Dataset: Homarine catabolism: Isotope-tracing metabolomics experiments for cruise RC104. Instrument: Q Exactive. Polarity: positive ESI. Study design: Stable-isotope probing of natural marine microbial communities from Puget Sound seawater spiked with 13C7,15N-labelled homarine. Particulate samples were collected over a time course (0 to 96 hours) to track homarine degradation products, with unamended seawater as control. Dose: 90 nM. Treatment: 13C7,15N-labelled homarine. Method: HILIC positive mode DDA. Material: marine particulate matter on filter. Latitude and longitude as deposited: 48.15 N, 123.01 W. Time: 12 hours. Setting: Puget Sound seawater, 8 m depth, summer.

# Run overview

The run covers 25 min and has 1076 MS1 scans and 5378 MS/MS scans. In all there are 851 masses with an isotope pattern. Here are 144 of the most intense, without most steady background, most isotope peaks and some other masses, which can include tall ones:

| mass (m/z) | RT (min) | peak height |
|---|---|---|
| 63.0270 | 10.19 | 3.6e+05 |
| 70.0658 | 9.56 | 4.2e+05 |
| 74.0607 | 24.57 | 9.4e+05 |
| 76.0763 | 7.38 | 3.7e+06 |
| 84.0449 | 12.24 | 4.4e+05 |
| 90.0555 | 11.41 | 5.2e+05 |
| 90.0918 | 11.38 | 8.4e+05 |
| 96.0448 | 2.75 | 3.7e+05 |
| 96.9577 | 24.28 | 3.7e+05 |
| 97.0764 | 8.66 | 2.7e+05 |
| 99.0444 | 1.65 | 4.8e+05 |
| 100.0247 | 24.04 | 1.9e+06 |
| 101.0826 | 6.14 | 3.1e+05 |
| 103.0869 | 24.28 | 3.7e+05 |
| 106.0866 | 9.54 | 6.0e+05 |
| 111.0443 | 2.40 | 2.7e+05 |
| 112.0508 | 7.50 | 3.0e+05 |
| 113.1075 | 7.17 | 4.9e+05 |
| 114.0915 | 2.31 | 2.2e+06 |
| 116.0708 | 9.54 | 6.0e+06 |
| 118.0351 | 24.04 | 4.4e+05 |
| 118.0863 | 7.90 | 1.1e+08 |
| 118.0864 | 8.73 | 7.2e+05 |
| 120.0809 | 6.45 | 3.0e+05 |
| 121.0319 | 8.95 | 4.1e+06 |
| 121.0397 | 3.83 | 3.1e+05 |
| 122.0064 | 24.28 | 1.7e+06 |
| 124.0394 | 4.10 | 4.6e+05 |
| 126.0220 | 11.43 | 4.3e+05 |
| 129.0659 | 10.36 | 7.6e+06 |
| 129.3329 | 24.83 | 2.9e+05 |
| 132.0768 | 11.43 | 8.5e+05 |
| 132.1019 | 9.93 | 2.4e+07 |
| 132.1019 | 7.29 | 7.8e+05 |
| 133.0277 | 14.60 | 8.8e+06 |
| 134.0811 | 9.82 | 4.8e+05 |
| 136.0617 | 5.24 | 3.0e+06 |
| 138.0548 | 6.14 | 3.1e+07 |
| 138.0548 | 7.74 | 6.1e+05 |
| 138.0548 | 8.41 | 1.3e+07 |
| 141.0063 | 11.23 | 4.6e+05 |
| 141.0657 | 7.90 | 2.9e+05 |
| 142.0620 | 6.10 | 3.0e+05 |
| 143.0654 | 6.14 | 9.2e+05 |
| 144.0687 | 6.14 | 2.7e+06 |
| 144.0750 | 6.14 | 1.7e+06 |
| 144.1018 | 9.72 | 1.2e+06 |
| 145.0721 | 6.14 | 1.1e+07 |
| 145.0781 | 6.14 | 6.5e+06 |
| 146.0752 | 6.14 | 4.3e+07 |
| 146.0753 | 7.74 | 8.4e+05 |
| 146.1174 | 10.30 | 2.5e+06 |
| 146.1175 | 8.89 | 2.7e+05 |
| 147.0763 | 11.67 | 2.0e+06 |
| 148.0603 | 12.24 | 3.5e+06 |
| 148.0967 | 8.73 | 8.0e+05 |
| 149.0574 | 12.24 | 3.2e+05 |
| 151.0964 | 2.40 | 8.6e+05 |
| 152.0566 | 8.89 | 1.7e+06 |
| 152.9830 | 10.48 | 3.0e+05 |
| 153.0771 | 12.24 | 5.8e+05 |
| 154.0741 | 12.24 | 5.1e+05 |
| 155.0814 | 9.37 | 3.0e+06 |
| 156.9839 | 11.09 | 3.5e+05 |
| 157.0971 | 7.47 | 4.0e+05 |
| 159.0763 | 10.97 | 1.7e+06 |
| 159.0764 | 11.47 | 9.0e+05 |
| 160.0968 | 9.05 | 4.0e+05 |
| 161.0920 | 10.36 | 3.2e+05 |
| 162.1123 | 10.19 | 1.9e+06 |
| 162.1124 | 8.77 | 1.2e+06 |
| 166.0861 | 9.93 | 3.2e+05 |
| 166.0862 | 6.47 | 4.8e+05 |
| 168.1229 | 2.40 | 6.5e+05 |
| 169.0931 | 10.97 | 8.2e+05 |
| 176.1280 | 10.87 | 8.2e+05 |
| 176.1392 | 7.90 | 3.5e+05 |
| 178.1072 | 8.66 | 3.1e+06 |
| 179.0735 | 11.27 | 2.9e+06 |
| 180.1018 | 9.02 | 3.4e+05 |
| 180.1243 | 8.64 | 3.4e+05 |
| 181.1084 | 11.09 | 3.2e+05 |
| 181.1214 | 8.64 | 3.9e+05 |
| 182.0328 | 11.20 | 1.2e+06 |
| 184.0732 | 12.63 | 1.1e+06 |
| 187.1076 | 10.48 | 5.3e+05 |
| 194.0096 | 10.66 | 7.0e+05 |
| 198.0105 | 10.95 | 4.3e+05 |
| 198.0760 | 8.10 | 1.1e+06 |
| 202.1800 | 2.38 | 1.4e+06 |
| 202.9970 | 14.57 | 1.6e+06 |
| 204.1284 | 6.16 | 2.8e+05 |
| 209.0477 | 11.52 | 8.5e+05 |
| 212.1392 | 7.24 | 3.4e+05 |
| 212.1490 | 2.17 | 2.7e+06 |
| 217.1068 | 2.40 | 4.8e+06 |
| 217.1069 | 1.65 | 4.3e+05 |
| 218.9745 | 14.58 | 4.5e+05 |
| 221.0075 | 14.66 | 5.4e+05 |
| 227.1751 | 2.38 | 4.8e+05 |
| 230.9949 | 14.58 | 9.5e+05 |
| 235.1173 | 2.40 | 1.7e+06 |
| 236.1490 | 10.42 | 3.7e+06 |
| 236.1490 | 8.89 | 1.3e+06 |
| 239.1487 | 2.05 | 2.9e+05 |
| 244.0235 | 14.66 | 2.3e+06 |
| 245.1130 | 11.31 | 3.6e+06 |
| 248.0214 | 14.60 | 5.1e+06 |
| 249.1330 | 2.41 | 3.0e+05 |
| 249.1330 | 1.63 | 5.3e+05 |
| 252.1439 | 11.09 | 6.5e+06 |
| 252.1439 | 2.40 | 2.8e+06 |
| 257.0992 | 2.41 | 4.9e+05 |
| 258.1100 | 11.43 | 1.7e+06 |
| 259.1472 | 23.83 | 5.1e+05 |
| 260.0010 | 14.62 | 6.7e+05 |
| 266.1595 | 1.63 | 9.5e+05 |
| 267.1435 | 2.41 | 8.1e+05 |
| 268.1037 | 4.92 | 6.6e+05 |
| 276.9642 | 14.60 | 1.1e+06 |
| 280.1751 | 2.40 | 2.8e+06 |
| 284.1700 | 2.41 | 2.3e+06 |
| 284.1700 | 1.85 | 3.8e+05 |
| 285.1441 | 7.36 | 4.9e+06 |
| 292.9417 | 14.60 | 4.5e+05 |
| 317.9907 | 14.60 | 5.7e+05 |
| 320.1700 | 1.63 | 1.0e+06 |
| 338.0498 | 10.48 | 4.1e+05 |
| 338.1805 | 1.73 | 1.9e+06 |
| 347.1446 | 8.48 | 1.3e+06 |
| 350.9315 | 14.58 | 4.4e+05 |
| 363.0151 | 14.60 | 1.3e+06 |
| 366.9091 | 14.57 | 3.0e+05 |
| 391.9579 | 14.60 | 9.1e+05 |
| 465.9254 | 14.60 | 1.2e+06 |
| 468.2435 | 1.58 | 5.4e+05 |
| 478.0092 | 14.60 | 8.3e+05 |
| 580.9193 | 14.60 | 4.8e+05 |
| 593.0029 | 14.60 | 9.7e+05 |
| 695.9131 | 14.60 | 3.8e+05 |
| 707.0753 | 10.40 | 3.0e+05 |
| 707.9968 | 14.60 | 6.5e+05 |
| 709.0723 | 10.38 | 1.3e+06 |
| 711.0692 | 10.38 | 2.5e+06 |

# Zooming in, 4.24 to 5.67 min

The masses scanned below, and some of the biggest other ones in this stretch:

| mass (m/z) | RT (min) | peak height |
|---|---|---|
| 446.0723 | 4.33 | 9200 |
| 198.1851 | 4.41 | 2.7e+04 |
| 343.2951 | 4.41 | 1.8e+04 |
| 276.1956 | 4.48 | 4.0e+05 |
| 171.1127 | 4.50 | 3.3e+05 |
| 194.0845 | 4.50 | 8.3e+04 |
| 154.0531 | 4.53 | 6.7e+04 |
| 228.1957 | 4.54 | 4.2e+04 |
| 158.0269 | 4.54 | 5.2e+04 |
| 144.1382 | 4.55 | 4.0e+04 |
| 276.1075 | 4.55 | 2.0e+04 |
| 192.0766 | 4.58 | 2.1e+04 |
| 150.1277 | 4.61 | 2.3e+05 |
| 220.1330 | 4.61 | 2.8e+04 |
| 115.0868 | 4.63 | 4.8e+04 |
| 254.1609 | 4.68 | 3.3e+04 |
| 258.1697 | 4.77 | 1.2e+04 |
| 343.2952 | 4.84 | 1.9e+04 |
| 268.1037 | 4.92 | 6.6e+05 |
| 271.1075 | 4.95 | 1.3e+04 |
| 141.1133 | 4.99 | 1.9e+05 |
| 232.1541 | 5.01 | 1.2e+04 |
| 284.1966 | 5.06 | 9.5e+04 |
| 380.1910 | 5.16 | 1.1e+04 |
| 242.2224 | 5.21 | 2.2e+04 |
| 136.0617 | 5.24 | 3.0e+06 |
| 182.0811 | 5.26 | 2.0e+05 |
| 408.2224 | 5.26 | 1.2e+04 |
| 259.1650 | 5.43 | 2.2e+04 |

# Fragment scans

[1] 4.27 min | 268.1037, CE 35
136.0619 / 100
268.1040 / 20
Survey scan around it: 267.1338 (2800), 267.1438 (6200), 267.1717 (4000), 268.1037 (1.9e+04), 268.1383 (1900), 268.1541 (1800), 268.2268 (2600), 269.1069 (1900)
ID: Ion formula C10H14N5O4+; adduct and structure open.
Peak assignments:
136.0619 C5H6N5+ loss of C5H8O4
268.1040 precursor
Structure candidates for C10H13N5O4 [M+H]+, most likely first:
0.14 2-(hydroxymethyl)-5-(2-imino-1H-purin-9-yl)oxolane-3,4-diol, N=c1nc2c(c[nH]1)ncn2C1OC(CO)C(O)C1O
0.08 Adenosine, Nc1ncnc2c1ncn2C1OC(CO)C(O)C1O
0.06 2-(6-aminopurin-9-yl)-5-methoxyoxolane-3,4-diol, COC1OC(n2cnc3c(N)ncnc32)C(O)C1O
0.72 none of these

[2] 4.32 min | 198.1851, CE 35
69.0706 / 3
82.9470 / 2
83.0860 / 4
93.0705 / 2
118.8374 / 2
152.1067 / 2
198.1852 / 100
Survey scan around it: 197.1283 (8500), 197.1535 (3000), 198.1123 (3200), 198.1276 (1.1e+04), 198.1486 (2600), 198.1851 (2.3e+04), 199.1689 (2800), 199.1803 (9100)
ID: Ion formula C12H24NO+; adduct and structure open.
Peak assignments:
69.0706 C5H9+ loss of C7H15NO
83.0860 C6H11+ loss of C6H13NO
93.0705 C7H9+
198.1852 precursor

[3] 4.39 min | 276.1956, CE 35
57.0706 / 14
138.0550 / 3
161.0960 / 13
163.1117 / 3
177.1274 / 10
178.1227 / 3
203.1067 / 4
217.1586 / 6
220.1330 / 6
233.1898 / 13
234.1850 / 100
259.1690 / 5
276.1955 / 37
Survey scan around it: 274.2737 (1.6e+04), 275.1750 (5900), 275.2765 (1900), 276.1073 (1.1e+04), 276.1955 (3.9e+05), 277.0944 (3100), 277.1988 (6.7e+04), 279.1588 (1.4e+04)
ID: Ion formula C17H26NO2+; adduct and structure open.
Peak assignments:
57.0706 C4H9+
161.0960 C11H13O+ loss of C6H13NO
177.1274 C12H17O+ loss of C5H9NO
203.1067 C13H15O2+ loss of C4H11N
217.1586 C15H21O+ loss of C2H5NO
220.1330 C13H18NO2+ loss of C4H8
233.1898 C16H25O+ loss of HNCO
234.1850 C15H24NO+ loss of C2H2O
259.1690 C17H23O2+ loss of NH3
276.1955 precursor
Structure candidates for C17H25NO2 [M+H]+, most likely first:
0.10 CC(C)(C)c1cc(C2CC(=O)N2)cc(C(C)(C)C)c1O (in silico)
0.03 3-(3,5-ditert-butyl-2-hydroxyphenyl)prop-2-enamide, CC(C)(C)c1cc(C=CC(N)=O)c(O)c(C(C)(C)C)c1
0.87 none of these

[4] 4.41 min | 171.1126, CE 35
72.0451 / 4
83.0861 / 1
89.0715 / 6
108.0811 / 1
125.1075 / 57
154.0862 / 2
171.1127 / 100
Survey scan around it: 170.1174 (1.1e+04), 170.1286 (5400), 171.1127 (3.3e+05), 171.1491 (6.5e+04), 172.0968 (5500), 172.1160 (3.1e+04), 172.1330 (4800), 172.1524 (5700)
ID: Likely formula C8H14N2O2 ([M+H]+, ion C8H15N2O2+).
Peak assignments:
72.0451 C3H6NO+ loss of C5H9NO
89.0715 C3H9N2O+ loss of C5H6O
125.1075 C7H13N2+ loss of CH2O2
171.1127 precursor

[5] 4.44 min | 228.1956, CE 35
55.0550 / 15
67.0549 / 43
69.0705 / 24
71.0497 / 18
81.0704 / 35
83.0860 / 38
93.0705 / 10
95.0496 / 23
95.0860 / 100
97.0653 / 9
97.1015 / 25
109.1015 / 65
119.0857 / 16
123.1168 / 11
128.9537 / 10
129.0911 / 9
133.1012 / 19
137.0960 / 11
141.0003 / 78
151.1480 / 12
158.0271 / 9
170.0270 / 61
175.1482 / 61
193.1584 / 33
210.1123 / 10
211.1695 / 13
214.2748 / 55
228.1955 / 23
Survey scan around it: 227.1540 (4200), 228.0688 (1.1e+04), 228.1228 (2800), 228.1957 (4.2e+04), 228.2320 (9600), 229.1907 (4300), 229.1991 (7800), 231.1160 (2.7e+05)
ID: Ion formula C13H26NO2+; adduct and structure open.
Peak assignments:
55.0550 C4H7+ loss of C9H19NO2
67.0549 C5H7+ loss of C8H19NO2
69.0705 C5H9+ loss of C8H17NO2
71.0497 C4H7O+ loss of C9H19NO
81.0704 C6H9+ loss of C7H17NO2
83.0860 C6H11+ loss of C7H15NO2
93.0705 C7H9+
95.0496 C6H7O+
95.0860 C7H11+ loss of C6H15NO2
97.0653 C6H9O+ loss of C7H17NO
97.1015 C7H13+ loss of C6H13NO2
109.1015 C8H13+ loss of C5H13NO2
119.0857 C9H11+
123.1168 C9H15+ loss of C4H11NO2
129.0911 C7H13O2+ loss of C6H13N
133.1012 C10H13+
151.1480 C11H19+ loss of C2H7NO2
175.1482 C13H19+ loss of 2 H2O + NH3
193.1584 C13H21O+ loss of H2O + NH3
211.1695 C13H23O2+ loss of NH3
228.1955 precursor

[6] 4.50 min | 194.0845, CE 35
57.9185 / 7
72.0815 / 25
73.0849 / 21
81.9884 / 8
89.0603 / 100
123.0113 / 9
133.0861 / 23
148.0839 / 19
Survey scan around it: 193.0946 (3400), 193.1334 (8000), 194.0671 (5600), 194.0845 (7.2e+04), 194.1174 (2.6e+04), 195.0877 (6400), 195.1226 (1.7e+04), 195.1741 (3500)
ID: Ion formula C7H16NO3S+; adduct and structure open.
Peak assignments:
72.0815 C4H10N+ loss of C3H6O3S
89.0603 C4H9O2+ loss of C3H7NOS
123.0113 C3H7O3S+ loss of C4H9N
133.0861 C6H13O3+ loss of CH3NS

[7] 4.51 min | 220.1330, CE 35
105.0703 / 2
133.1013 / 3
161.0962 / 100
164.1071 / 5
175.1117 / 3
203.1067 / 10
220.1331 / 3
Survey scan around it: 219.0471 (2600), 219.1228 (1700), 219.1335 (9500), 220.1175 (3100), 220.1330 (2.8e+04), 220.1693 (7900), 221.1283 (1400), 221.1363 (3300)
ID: Ion formula C13H18NO2+; adduct and structure open.
Peak assignments:
161.0962 C11H13O+ loss of C2H5NO
164.1071 C10H14NO+ loss of C3H4O
203.1067 C13H15O2+ loss of NH3
220.1331 precursor

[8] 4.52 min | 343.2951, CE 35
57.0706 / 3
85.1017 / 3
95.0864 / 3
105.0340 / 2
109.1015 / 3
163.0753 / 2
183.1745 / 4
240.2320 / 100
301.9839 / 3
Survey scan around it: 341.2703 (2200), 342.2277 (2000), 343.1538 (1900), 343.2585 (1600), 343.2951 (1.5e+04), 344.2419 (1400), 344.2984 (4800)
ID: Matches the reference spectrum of Lauramidopropyl betaine. Formula C19H39N2O3, ion [M]+, structure CCCCCCCCCCCC(=O)NCCC[N+](C)(C)CC(=O)O. Chain, branch and double-bond positions are not determined.
Peak assignments:
57.0706 C4H9+
85.1017 C6H13+
95.0864 C7H11+
109.1015 C8H13+
240.2320 C15H30NO+ loss of C4H9NO2

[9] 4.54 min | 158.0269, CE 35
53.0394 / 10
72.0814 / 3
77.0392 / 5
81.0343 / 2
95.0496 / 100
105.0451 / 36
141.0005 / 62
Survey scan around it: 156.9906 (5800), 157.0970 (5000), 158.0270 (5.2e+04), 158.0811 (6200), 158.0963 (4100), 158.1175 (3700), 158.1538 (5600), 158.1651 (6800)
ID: C6H7NO2S, seen as [M+H]+. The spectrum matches Benzenesulfonamide, N=S(=O)(O)c1ccccc1 (MSI level 2).
Peak assignments:
53.0394 C4H5+ loss of C2H3NO2S
77.0392 C6H5+ phenyl
81.0343 C5H5O+ loss of CH3NOS
95.0496 C6H7O+ loss of HNOS
141.0005 C6H5O2S+ loss of NH3

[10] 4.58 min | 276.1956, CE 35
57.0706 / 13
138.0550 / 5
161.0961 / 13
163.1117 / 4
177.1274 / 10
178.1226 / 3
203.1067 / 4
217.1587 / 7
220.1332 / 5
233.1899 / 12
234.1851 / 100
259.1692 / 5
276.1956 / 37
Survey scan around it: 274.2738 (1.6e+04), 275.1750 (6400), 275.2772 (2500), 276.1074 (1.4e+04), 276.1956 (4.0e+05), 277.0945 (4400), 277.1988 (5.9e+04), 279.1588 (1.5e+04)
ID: Ion formula C17H26NO2+; adduct and structure open.
Peak assignments:
57.0706 C4H9+
138.0550 C7H8NO2+ loss of C10H18
161.0961 C11H13O+ loss of C6H13NO
177.1274 C12H17O+ loss of C5H9NO
203.1067 C13H15O2+ loss of C4H11N
217.1587 C15H21O+ loss of C2H5NO
220.1332 C13H18NO2+ loss of C4H8
233.1899 C16H25O+ loss of HNCO
234.1851 C15H24NO+ loss of C2H2O
259.1692 C17H23O2+ loss of NH3
276.1956 precursor
Structure candidates for C17H25NO2 [M+H]+, most likely first:
0.10 CC(C)(C)c1cc(C2CC(=O)N2)cc(C(C)(C)C)c1O (in silico)
0.03 3-(3,5-ditert-butyl-2-hydroxyphenyl)prop-2-enamide, CC(C)(C)c1cc(C=CC(N)=O)c(O)c(C(C)(C)C)c1
0.87 none of these

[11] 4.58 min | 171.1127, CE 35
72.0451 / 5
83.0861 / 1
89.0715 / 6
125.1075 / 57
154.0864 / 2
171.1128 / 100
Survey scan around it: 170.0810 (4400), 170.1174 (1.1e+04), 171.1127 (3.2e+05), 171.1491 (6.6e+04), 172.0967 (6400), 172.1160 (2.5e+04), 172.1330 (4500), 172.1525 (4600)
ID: Ion formula C8H15N2O2+; adduct and structure open.
Peak assignments:
72.0451 C3H6NO+ loss of C5H9NO
89.0715 C3H9N2O+ loss of C5H6O
125.1075 C7H13N2+ loss of CH2O2
171.1128 precursor

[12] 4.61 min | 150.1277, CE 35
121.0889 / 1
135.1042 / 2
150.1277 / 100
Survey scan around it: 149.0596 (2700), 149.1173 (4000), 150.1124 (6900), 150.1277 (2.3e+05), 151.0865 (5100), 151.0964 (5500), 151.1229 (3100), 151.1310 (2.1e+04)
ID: Ion formula C10H16N+; adduct and structure open.
Peak assignments:
121.0889 C8H11N+•
135.1042 C9H13N+•
150.1277 precursor

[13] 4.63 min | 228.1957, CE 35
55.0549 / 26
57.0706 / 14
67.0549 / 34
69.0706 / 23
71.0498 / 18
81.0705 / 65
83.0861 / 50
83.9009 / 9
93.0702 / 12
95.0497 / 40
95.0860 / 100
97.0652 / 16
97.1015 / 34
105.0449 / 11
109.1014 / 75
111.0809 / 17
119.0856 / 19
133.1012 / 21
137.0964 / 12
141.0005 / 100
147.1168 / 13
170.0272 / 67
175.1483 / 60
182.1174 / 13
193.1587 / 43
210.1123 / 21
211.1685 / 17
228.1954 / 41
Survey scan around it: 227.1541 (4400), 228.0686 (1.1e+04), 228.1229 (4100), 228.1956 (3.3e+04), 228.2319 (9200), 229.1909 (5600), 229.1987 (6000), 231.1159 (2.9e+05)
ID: Ion formula C13H26NO2+; adduct and structure open.
Peak assignments:
55.0549 C4H7+ loss of C9H19NO2
57.0706 C4H9+ loss of C9H17NO2
67.0549 C5H7+ loss of C8H19NO2
69.0706 C5H9+ loss of C8H17NO2
71.0498 C4H7O+ loss of C9H19NO
81.0705 C6H9+ loss of C7H17NO2
83.0861 C6H11+ loss of C7H15NO2
93.0702 C7H9+
95.0497 C6H7O+
95.0860 C7H11+ loss of C6H15NO2
97.0652 C6H9O+ loss of C7H17NO
97.1015 C7H13+ loss of C6H13NO2
109.1014 C8H13+ loss of C5H13NO2
111.0809 C7H11O+ loss of C6H15NO
119.0856 C9H11+
133.1012 C10H13+
147.1168 C11H15+
175.1483 C13H19+ loss of 2 H2O + NH3
193.1587 C13H21O+ loss of H2O + NH3
228.1954 precursor

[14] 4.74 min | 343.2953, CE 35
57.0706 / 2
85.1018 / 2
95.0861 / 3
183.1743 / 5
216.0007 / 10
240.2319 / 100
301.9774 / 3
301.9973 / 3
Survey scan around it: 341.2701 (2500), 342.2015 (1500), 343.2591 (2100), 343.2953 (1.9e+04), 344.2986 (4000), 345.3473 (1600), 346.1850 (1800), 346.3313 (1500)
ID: Ion formula C19H39N2O3+; adduct and structure open. Likely class: Carboxylic acids and derivatives.
Peak assignments:
183.1743 C12H23O+ loss of C7H16N2O2
240.2319 C15H30NO+ loss of C4H9NO2

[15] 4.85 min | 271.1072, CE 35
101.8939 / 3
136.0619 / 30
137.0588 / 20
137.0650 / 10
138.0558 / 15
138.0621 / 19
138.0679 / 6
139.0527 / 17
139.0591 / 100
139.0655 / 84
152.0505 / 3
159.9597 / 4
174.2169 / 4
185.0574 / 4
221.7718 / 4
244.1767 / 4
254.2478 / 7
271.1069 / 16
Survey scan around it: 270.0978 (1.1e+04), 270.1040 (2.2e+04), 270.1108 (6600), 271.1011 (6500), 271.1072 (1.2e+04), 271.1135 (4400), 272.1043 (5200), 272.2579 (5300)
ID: Neutral losses: C5H8O4 to 139.0655. Low-mass fragments fit 136.0619 C5H6N5+. Often a marker: 136.0619 (protonated adenine); isomers are possible. No confident formula. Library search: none. The spectrum may be mixed.

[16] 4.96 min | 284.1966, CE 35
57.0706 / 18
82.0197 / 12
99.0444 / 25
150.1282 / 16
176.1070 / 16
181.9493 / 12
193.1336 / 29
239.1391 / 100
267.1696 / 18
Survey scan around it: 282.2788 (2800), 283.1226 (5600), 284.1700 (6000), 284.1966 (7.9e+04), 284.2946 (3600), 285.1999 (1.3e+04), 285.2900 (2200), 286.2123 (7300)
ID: Tentative composition C14H26N3O3+.
Peak assignments:
57.0706 C4H9+
99.0444 C5H7O2+ loss of C9H19N3O
150.1282 C10H16N+ loss of C4H10N2O3
176.1070 C11H14NO+
193.1336 C11H17N2O+ loss of C3H9NO2
239.1391 C12H19N2O3+ loss of C2H7N

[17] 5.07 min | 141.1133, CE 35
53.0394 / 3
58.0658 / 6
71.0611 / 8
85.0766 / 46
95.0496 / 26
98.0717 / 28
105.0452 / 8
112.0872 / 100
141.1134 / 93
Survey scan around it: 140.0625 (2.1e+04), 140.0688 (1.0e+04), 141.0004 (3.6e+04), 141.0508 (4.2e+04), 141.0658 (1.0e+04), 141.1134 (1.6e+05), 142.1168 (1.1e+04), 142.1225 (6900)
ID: [M+H]+ of Methenamine (C6H12N4); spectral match. C1N2CN3CN(C2)CN1C3 Stereochemistry is not determined.
Peak assignments:
58.0658 C3H8N+ loss of C3H5N3
71.0611 C3H7N2+ loss of C3H6N2
85.0766 C4H9N2+ loss of C2H4N2
98.0717 C4H8N3+ loss of C2H5N
112.0872 C5H10N3+ loss of CH3N
141.1134 precursor

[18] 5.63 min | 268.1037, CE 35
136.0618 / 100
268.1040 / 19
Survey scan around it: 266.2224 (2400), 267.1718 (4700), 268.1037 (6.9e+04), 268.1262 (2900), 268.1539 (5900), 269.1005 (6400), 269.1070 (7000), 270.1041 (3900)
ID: Ion formula C10H14N5O4+; adduct and structure open. This scan alone may not settle the call.
Peak assignments:
136.0618 C5H6N5+ loss of C5H8O4
268.1040 precursor
Structure candidates for C10H13N5O4 [M+H]+, most likely first:
0.12 2-(hydroxymethyl)-5-(2-imino-1H-purin-9-yl)oxolane-3,4-diol, N=c1nc2c(c[nH]1)ncn2C1OC(CO)C(O)C1O
0.08 2-(6-aminopurin-9-yl)-5-methoxyoxolane-3,4-diol, COC1OC(n2cnc3c(N)ncnc32)C(O)C1O
0.07 Adenosine, Nc1ncnc2c1ncn2C1OC(CO)C(O)C1O
0.03 2-(hydroxymethyl)-5-(6-imino-7H-purin-1-yl)oxolane-3,4-diol, N=c1c2[nH]cnc2ncn1C1OC(CO)C(O)C1O
0.70 none of these

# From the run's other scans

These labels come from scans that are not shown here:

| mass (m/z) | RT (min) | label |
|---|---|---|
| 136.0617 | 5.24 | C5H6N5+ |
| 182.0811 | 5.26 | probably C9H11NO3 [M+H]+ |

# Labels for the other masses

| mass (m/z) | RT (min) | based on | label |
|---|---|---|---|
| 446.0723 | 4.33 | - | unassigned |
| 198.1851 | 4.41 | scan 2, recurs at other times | C12H24NO+ (perhaps background, or a peak's tail) |
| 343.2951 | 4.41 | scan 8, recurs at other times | putatively Lauramidopropyl betaine or an isomer, C19H39N2O3 [M]+, usually a lab contaminant (perhaps background, or a peak's tail) |
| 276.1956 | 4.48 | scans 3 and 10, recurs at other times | C17H26NO2+ (perhaps background, or a peak's tail) |
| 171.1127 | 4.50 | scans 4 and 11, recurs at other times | probably C8H14N2O2 [M+H]+ (perhaps background, or a peak's tail) |
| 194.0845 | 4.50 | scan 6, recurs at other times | C7H16NO3S+ (perhaps background, or a peak's tail) |
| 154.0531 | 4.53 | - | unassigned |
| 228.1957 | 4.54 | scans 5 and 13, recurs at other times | C13H26NO2+ (perhaps background, or a peak's tail) |
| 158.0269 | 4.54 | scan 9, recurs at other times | putatively Benzenesulfonamide, C6H7NO2S [M+H]+ (perhaps background, or a peak's tail) |
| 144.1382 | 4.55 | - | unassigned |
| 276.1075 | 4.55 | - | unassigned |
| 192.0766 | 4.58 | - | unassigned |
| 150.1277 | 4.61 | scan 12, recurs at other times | C10H16N+ (perhaps background, or a peak's tail) |
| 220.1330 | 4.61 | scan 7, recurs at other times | C13H18NO2+ (perhaps background, or a peak's tail) |
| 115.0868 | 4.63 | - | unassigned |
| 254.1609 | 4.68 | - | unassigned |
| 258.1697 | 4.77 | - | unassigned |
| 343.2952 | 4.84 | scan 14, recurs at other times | C19H39N2O3+ (perhaps background, or a peak's tail) |
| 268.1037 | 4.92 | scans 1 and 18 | C10H14N5O4+ |
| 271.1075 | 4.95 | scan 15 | unassigned |
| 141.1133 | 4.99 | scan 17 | putatively Methenamine, C6H12N4 [M+H]+, usually a lab contaminant |
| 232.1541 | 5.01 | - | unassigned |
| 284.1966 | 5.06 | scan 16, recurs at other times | tentatively C14H26N3O3+ (perhaps background, or a peak's tail) |
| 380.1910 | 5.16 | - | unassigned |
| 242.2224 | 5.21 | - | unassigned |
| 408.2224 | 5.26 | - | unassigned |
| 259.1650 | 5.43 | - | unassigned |